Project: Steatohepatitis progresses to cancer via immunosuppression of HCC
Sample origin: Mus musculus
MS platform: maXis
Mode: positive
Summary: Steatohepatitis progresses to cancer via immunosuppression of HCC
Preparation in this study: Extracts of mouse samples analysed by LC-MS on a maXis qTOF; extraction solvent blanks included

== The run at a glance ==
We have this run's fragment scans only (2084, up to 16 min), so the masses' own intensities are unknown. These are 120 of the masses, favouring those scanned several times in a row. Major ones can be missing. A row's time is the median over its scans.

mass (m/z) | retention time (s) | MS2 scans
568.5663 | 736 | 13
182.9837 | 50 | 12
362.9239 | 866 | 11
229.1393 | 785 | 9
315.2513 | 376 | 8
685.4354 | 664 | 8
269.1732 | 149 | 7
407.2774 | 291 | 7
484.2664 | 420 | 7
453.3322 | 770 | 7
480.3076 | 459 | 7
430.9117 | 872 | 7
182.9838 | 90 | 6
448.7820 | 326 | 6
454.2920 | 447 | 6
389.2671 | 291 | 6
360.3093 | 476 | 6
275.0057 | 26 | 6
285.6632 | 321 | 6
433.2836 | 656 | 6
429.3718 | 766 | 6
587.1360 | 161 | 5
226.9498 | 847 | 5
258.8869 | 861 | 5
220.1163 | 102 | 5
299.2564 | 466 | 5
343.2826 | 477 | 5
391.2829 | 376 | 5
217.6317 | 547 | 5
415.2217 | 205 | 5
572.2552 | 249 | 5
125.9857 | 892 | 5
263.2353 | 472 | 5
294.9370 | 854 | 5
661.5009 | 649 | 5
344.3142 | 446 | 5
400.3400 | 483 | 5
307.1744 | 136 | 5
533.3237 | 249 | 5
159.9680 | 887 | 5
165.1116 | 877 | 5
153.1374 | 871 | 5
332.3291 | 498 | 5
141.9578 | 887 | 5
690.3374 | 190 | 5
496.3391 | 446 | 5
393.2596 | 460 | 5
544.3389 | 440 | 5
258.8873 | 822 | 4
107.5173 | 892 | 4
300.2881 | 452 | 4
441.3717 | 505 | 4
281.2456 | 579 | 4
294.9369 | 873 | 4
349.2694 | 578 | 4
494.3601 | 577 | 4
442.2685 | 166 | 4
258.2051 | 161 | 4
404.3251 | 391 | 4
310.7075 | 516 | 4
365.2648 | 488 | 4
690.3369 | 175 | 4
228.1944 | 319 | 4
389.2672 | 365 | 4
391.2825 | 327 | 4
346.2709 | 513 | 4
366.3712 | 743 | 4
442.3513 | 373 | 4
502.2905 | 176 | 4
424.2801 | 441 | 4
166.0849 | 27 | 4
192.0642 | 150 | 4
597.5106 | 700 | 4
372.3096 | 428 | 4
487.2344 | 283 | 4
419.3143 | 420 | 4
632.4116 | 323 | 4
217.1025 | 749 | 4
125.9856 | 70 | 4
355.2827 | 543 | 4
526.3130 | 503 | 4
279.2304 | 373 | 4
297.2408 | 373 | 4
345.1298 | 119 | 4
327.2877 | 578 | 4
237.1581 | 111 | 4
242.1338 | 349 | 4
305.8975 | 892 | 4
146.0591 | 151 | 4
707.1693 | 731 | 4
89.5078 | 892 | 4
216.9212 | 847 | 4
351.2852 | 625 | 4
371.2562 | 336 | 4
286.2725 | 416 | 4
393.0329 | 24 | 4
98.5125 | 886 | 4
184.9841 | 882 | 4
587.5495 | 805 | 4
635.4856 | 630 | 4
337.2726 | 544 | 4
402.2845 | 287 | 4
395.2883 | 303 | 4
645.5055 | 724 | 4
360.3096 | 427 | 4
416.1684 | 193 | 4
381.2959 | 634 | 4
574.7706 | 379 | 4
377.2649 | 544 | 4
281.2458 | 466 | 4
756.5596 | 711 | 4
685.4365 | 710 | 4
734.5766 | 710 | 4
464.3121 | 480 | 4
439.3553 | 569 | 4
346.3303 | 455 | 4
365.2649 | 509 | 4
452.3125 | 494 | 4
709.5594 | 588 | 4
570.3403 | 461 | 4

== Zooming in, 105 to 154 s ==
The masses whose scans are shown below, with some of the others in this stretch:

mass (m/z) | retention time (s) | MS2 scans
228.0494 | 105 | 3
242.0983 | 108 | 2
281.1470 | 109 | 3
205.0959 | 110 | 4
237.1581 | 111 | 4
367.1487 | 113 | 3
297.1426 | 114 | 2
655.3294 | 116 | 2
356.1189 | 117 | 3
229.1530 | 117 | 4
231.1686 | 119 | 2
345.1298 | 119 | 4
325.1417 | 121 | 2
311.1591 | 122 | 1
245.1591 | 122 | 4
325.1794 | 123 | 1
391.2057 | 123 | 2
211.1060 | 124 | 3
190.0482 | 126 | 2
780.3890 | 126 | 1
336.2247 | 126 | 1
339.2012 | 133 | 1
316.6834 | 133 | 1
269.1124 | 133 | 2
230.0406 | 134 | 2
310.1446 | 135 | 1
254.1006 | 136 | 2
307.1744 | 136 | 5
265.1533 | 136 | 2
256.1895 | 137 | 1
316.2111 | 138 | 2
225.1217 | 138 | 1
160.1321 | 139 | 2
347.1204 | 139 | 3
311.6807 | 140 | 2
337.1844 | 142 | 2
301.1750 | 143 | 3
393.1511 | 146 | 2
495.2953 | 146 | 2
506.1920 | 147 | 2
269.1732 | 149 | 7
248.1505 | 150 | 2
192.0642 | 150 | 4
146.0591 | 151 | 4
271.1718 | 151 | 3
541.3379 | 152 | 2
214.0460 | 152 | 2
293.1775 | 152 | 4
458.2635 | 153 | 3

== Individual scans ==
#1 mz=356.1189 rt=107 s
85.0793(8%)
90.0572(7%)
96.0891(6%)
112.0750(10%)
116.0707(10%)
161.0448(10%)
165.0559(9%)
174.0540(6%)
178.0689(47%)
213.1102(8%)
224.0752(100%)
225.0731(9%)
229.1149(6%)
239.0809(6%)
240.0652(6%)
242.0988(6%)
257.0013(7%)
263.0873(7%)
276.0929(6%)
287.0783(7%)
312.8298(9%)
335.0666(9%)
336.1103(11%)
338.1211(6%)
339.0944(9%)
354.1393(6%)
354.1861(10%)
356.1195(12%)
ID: Ion C13H18N5O7+, likely [M+H]+ of C13H17N5O7; structure open.
Candidates for C13H17N5O7 [M+H]+, with the chance of each:
CC(Nc1nc(O)c2ncn(C3OC(CO)C(O)C3O)c2n1)C(=O)O 38%
O=C(O)C(CO)Nc1ncnc2c1ncn2C1OC(CO)C(O)C1O 4%
CC1(O)Nc2nc3c(ncn3C3OC(CO)C(O)C3O)c(=O)n2C1O 4%
something else 54%
Peaks:
356.1195 C13H18N5O7+ (precursor)
339.0944 C13H15N4O7+ (loss of NH3)
276.0929 C8H14N5O6+ (loss of C5H4O)
263.0873 C9H15N2O7+ (loss of C4H3N3)
224.0752 C7H14NO7+
174.0540 C10H8NO2+
116.0707 C5H10NO2+
112.0750 C6H10NO+

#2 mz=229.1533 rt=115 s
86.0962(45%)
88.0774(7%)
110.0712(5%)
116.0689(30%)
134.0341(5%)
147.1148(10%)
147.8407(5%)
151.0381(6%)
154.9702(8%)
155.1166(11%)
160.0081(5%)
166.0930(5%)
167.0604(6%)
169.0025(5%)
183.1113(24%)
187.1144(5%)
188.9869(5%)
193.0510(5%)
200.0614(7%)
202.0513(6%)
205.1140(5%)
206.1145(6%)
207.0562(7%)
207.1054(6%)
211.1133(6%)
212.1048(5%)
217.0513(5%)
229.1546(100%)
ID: Tentative composition C11H21N2O3+.

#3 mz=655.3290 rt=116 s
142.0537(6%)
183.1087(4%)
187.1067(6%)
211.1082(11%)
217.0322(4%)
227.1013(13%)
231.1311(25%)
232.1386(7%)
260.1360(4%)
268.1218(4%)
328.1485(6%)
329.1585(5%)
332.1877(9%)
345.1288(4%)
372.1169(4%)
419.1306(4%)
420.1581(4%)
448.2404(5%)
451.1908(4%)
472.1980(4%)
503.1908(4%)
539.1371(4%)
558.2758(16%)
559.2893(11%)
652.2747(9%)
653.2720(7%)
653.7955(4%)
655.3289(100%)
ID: Tentative composition C29H47N6O11+. This scan alone may not settle the call.
Peaks:
655.3289 C29H47N6O11+ (precursor)
558.2758 C24H40N5O10+ (loss of C5H7NO)
448.2404 C18H34N5O8+
420.1581 C16H26N3O10+
332.1877 C20H22N5+
268.1218 C16H16N2O2+•
260.1360 C9H18N5O4+
232.1386 C8H18N5O3+
227.1013 C10H15N2O4+
211.1082 C10H15N2O3+
187.1067 C8H15N2O3+
183.1087 C4H15N4O4+

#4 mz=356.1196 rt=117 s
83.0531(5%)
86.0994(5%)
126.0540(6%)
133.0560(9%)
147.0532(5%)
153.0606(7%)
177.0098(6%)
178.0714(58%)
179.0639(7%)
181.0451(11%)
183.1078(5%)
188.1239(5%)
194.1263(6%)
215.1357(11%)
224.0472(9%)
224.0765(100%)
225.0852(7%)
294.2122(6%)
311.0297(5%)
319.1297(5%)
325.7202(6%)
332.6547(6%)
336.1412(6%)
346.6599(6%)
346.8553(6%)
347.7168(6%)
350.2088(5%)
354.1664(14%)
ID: Ion C13H18N5O7+, likely [M+H]+ of C13H17N5O7; structure open.
Candidates for C13H17N5O7 [M+H]+, with the chance of each:
CC(Nc1nc(O)c2ncn(C3OC(CO)C(O)C3O)c2n1)C(=O)O 43%
something else 57%
Peaks:
181.0451 C4H9N2O6+
126.0540 C6H8NO2+

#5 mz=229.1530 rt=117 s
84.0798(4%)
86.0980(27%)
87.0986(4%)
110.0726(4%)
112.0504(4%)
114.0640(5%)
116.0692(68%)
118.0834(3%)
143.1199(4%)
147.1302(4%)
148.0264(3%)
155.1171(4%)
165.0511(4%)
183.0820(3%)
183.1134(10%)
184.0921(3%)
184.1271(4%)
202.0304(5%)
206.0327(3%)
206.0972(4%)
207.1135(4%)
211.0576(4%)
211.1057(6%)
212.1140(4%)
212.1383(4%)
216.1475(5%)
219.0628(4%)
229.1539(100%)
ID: The ion is C11H21N2O3+. This scan alone may not settle the call.

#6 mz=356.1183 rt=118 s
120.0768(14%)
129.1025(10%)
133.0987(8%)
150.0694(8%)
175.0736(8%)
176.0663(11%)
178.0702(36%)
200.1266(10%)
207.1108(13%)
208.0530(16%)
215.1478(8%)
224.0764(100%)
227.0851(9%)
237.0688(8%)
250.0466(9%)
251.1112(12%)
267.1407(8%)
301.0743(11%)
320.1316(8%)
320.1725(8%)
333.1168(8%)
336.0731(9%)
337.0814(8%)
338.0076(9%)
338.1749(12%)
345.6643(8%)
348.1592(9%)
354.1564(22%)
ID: Ion C13H18N5O7+, likely [M+H]+ of C13H17N5O7; structure open.
Candidates for C13H17N5O7 [M+H]+, with the chance of each:
CC(Nc1nc(O)c2ncn(C3OC(CO)C(O)C3O)c2n1)C(=O)O 43%
CC1(O)Nc2nc3c(ncn3C3OC(CO)C(O)C3O)c(=O)n2C1O 4%
something else 53%
Peaks:
250.0466 C10H8N3O5+
178.0702 C6H12NO5+
176.0663 C5H10N3O4+
129.1025 C6H13N2O+
120.0768 C3H10N3O2+

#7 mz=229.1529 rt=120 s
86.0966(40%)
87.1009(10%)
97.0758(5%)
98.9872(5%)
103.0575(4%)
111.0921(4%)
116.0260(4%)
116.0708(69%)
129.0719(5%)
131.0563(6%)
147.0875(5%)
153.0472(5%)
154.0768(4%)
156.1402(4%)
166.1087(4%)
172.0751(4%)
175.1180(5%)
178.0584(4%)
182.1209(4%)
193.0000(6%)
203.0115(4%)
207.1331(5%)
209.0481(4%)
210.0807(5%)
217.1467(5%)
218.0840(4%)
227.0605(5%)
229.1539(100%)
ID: Tentative composition C11H21N2O3+.
Candidates for C11H20N2O3 [M+H]+, with the chance of each:
H-Ile-Pro-OH, CCC(C)C(N)C(=O)N1CCCC1C(=O)O 14%
Leucylproline, CC(C)CC(N)C(=O)N1CCCC1C(=O)O 8%
something else 78%
Peaks:
229.1539 C11H21N2O3+ (precursor)
116.0708 C5H10NO2+
111.0921 C6H11N2+
97.0758 C5H9N2+
86.0966 C5H12N+

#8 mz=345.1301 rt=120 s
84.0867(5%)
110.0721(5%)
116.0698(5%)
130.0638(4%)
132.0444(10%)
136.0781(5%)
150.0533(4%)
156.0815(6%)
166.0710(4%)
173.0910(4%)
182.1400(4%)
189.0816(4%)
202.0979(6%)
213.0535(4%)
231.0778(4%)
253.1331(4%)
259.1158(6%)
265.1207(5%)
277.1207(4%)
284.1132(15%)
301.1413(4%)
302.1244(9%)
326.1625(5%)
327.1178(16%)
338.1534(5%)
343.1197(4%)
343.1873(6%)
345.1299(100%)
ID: Precursor loses HNCO to 302.1244, CO2 to 301.1413. By mass alone: 116.0698 C5H10NO2+. Tentative formulas, best first: C14H21N2O8+, score 0.12.

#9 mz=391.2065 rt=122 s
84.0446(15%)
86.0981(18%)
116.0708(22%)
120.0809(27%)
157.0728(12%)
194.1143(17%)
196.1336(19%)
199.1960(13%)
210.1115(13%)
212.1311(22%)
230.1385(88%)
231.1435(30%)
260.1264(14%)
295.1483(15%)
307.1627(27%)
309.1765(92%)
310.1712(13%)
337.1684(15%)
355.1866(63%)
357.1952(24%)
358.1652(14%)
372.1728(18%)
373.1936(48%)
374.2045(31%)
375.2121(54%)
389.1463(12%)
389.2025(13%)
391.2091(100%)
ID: Ion C17H31N2O8+, likely [M+H]+ of C17H30N2O8; structure open. This scan alone may not settle the call.
Peaks:
374.2045 C17H30N2O7+•
355.1866 C17H27N2O6+ (loss of 2 H2O)
295.1483 C11H23N2O7+ (loss of C6H8O)
260.1264 C15H18NO3+
230.1385 C11H20NO4+
212.1311 C14H16N2+•
210.1115 C11H16NO3+
196.1336 C11H18NO2+
120.0809 C8H10N+
116.0708 C5H10NO2+
84.0446 C4H6NO+

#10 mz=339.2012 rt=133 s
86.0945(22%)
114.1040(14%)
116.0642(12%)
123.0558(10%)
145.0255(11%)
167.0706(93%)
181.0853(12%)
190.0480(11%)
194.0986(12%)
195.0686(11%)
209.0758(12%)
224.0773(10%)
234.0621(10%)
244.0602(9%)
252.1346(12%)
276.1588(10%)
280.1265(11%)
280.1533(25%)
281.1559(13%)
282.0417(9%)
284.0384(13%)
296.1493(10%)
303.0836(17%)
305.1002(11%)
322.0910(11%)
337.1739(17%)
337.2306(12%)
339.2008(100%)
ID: Tentative composition C16H27N4O4+. This scan alone may not settle the call.

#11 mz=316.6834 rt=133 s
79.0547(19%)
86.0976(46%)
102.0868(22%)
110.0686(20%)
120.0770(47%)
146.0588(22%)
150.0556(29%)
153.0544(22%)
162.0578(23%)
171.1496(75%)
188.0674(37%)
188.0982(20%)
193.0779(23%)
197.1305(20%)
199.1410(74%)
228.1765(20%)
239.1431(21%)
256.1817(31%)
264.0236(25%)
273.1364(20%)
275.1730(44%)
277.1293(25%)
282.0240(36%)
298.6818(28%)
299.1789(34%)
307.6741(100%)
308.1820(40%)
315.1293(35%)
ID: By mass alone: 79.0547 C6H7+.

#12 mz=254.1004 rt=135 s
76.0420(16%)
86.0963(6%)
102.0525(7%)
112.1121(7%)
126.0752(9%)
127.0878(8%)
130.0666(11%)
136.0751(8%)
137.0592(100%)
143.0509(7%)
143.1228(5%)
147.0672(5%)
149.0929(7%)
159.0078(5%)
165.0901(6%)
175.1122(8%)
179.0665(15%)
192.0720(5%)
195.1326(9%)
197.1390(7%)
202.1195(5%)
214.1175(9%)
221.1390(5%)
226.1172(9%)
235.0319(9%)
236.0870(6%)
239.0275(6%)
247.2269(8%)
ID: Tentative composition C12H16NO5+.
Peaks:
165.0901 C10H13O2+ (loss of C2H3NO3)
137.0592 C8H9O2+
136.0751 C8H10NO+
86.0963 C5H12N+

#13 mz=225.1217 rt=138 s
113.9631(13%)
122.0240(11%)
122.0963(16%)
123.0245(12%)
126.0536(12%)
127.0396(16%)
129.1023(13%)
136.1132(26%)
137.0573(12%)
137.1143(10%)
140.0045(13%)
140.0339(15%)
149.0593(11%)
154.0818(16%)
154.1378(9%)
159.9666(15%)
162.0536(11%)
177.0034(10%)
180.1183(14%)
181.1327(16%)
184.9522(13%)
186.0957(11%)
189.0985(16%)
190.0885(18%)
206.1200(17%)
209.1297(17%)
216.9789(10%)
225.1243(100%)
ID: Tentative composition C11H17N2O3+. This scan alone may not settle the call.

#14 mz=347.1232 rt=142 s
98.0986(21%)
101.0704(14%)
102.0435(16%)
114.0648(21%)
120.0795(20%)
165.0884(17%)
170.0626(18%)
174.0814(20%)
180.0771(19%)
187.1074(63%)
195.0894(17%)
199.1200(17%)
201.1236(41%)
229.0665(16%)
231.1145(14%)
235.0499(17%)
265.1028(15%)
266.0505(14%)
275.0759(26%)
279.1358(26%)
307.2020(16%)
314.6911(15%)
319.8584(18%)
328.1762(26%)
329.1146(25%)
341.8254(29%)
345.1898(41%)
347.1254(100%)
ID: Tentative composition C17H19N2O6+. This scan alone may not settle the call.

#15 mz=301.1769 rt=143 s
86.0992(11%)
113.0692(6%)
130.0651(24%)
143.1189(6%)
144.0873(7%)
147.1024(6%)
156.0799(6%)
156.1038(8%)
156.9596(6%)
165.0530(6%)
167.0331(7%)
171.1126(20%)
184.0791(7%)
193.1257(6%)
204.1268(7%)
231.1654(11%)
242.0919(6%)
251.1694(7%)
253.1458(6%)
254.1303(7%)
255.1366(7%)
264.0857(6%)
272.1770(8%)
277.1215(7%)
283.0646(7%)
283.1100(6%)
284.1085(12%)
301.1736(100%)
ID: Precursor loses C2H6O to 255.1366. By mass alone: 147.1024 C7H15O3+, 143.1189 C7H15N2O+.

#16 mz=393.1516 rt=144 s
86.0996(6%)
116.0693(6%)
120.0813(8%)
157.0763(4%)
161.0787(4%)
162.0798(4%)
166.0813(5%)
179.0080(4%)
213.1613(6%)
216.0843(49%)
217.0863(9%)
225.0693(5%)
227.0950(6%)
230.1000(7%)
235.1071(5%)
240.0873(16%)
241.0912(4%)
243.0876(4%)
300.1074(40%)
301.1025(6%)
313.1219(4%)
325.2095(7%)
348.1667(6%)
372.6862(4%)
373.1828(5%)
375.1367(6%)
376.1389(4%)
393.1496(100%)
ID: Tentative composition C16H21N6O6+. This scan alone may not settle the call.
Candidates for C16H20N6O6 [M+H]+, with the chance of each:
COC(=O)NC(C(=O)OC)C(O)Cc1c(C)nc2n(C)c3nc[nH]c3c(=O)n12 34%
something else 66%
Peaks:
393.1496 C16H21N6O6+ (precursor)
301.1025 C13H13N6O3+ (loss of C3H8O3)
300.1074 C14H14N5O3+ (loss of C2H7NO3)
235.1071 C12H15N2O3+
230.1000 C8H14N4O4+•
216.0843 C7H12N4O4+•
166.0813 C4H12N3O4+
157.0763 C10H9N2+
120.0813 C8H10N+

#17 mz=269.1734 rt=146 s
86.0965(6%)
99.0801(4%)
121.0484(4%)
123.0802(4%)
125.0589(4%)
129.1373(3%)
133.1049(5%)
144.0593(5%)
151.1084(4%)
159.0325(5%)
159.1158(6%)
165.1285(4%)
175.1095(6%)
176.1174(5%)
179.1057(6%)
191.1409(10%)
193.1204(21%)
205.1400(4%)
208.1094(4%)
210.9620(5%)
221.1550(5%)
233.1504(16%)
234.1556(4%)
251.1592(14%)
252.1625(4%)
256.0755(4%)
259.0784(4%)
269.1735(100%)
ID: By mass alone: 86.0965 C5H12N+. Often a marker: 86.0965 (leucine or isoleucine immonium); isomers are possible.

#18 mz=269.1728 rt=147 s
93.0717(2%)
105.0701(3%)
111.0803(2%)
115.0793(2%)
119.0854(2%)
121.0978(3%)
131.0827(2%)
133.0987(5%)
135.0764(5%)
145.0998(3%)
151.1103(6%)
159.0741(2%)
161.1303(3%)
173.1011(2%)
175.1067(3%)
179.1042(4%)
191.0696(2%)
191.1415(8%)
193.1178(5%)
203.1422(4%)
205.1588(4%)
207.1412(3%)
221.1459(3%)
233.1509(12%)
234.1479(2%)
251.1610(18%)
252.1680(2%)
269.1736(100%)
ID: Tentative composition C15H25O4+.

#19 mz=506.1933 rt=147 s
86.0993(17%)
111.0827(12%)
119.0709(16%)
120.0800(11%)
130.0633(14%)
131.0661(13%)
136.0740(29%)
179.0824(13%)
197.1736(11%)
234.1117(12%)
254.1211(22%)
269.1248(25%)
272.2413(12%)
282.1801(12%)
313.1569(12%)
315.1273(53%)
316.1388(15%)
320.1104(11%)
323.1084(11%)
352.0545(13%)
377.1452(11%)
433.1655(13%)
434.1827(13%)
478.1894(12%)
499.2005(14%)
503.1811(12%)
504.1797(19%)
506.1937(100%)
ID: By mass alone: 120.0800 C8H10N+, 119.0709 C5H11O3+. Often a marker: 120.0800 (phenylalanine immonium); isomers are possible.

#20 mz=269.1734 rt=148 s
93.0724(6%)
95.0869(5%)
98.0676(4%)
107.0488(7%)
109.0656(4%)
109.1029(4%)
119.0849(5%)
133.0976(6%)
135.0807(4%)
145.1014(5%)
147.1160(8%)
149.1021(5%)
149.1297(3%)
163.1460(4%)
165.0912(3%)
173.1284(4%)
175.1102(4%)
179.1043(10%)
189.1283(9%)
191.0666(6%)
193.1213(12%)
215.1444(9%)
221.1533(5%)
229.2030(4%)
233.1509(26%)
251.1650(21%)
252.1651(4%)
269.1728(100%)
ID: By mass alone: 147.1160 C11H15+, 135.0807 C9H11O+, 119.0849 C9H11+.

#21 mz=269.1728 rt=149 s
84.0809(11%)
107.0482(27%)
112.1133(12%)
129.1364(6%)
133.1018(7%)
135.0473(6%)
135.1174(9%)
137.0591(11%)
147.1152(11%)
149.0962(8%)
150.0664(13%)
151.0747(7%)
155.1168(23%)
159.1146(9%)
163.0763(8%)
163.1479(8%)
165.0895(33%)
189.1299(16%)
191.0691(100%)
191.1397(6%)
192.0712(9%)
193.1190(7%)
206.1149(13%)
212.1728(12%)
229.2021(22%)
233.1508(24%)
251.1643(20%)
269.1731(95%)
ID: Precursor loses H2O to 251.1643. By mass alone: 163.1479 C12H19+, 84.0809 C5H10N+.

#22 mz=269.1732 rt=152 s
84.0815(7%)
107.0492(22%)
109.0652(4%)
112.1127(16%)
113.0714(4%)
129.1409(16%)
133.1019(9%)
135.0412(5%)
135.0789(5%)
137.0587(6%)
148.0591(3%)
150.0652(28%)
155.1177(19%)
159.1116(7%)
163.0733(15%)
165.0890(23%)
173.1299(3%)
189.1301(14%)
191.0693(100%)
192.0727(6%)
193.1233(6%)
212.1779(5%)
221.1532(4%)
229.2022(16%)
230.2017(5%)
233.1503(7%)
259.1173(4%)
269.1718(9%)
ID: Tentative composition C15H25O4+. This scan alone may not settle the call. Much of the strong signal is not assigned to this ion.

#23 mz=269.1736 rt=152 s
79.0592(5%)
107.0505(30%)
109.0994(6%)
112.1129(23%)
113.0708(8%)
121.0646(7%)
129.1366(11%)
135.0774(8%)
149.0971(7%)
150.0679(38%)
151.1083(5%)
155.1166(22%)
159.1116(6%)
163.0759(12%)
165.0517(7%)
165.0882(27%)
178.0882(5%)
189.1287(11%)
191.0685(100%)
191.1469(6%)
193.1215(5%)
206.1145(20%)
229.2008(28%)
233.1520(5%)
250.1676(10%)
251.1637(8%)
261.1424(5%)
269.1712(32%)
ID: Tentative composition C15H25O4+. This scan alone may not settle the call. Much of the strong signal is not assigned to this ion.

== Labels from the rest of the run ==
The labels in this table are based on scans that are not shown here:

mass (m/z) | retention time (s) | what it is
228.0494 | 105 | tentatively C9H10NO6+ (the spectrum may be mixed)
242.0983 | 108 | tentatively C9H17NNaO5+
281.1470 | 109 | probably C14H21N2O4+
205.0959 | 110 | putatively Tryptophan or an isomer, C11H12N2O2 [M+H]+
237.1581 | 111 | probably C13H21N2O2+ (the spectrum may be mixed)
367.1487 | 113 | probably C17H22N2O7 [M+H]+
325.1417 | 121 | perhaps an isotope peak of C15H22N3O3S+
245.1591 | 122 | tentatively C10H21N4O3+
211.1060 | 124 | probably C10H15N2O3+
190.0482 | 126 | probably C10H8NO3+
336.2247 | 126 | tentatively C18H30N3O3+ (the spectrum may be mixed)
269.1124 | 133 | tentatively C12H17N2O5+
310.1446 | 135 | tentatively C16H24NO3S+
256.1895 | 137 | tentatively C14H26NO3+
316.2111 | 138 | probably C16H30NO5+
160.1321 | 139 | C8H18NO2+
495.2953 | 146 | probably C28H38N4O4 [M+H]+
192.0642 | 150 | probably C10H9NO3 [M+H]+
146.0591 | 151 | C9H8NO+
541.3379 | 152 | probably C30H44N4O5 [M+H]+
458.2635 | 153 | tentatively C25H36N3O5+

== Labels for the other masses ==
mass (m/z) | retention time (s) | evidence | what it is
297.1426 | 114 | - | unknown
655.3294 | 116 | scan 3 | tentatively C29H47N6O11+
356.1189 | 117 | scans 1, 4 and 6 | probably C13H17N5O7 [M+H]+
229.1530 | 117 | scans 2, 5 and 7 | tentatively C11H21N2O3+
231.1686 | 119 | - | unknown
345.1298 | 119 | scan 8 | unknown
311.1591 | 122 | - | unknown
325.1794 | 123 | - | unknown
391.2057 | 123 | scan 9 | probably C17H30N2O8 [M+H]+
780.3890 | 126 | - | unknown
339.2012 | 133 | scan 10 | tentatively C16H27N4O4+
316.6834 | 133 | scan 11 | unknown
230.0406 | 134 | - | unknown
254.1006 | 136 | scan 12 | tentatively C12H16NO5+
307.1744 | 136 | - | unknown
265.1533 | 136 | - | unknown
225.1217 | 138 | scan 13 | tentatively C11H17N2O3+
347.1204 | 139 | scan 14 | tentatively C17H19N2O6+
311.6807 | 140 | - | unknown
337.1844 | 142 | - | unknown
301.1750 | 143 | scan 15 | unknown
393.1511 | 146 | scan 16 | tentatively C16H21N6O6+
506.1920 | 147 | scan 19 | unknown
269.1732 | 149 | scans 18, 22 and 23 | tentatively C15H25O4+
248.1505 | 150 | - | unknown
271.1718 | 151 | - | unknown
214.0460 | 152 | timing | probably [M+Na]+ of the molecule that gives 192.0642 (C10H9NO3)
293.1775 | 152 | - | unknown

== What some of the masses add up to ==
- At 150 s, 2 masses probably come from one molecule, C10H9NO3: 192.0642 [M+H]+ and 214.0460 [M+Na]+.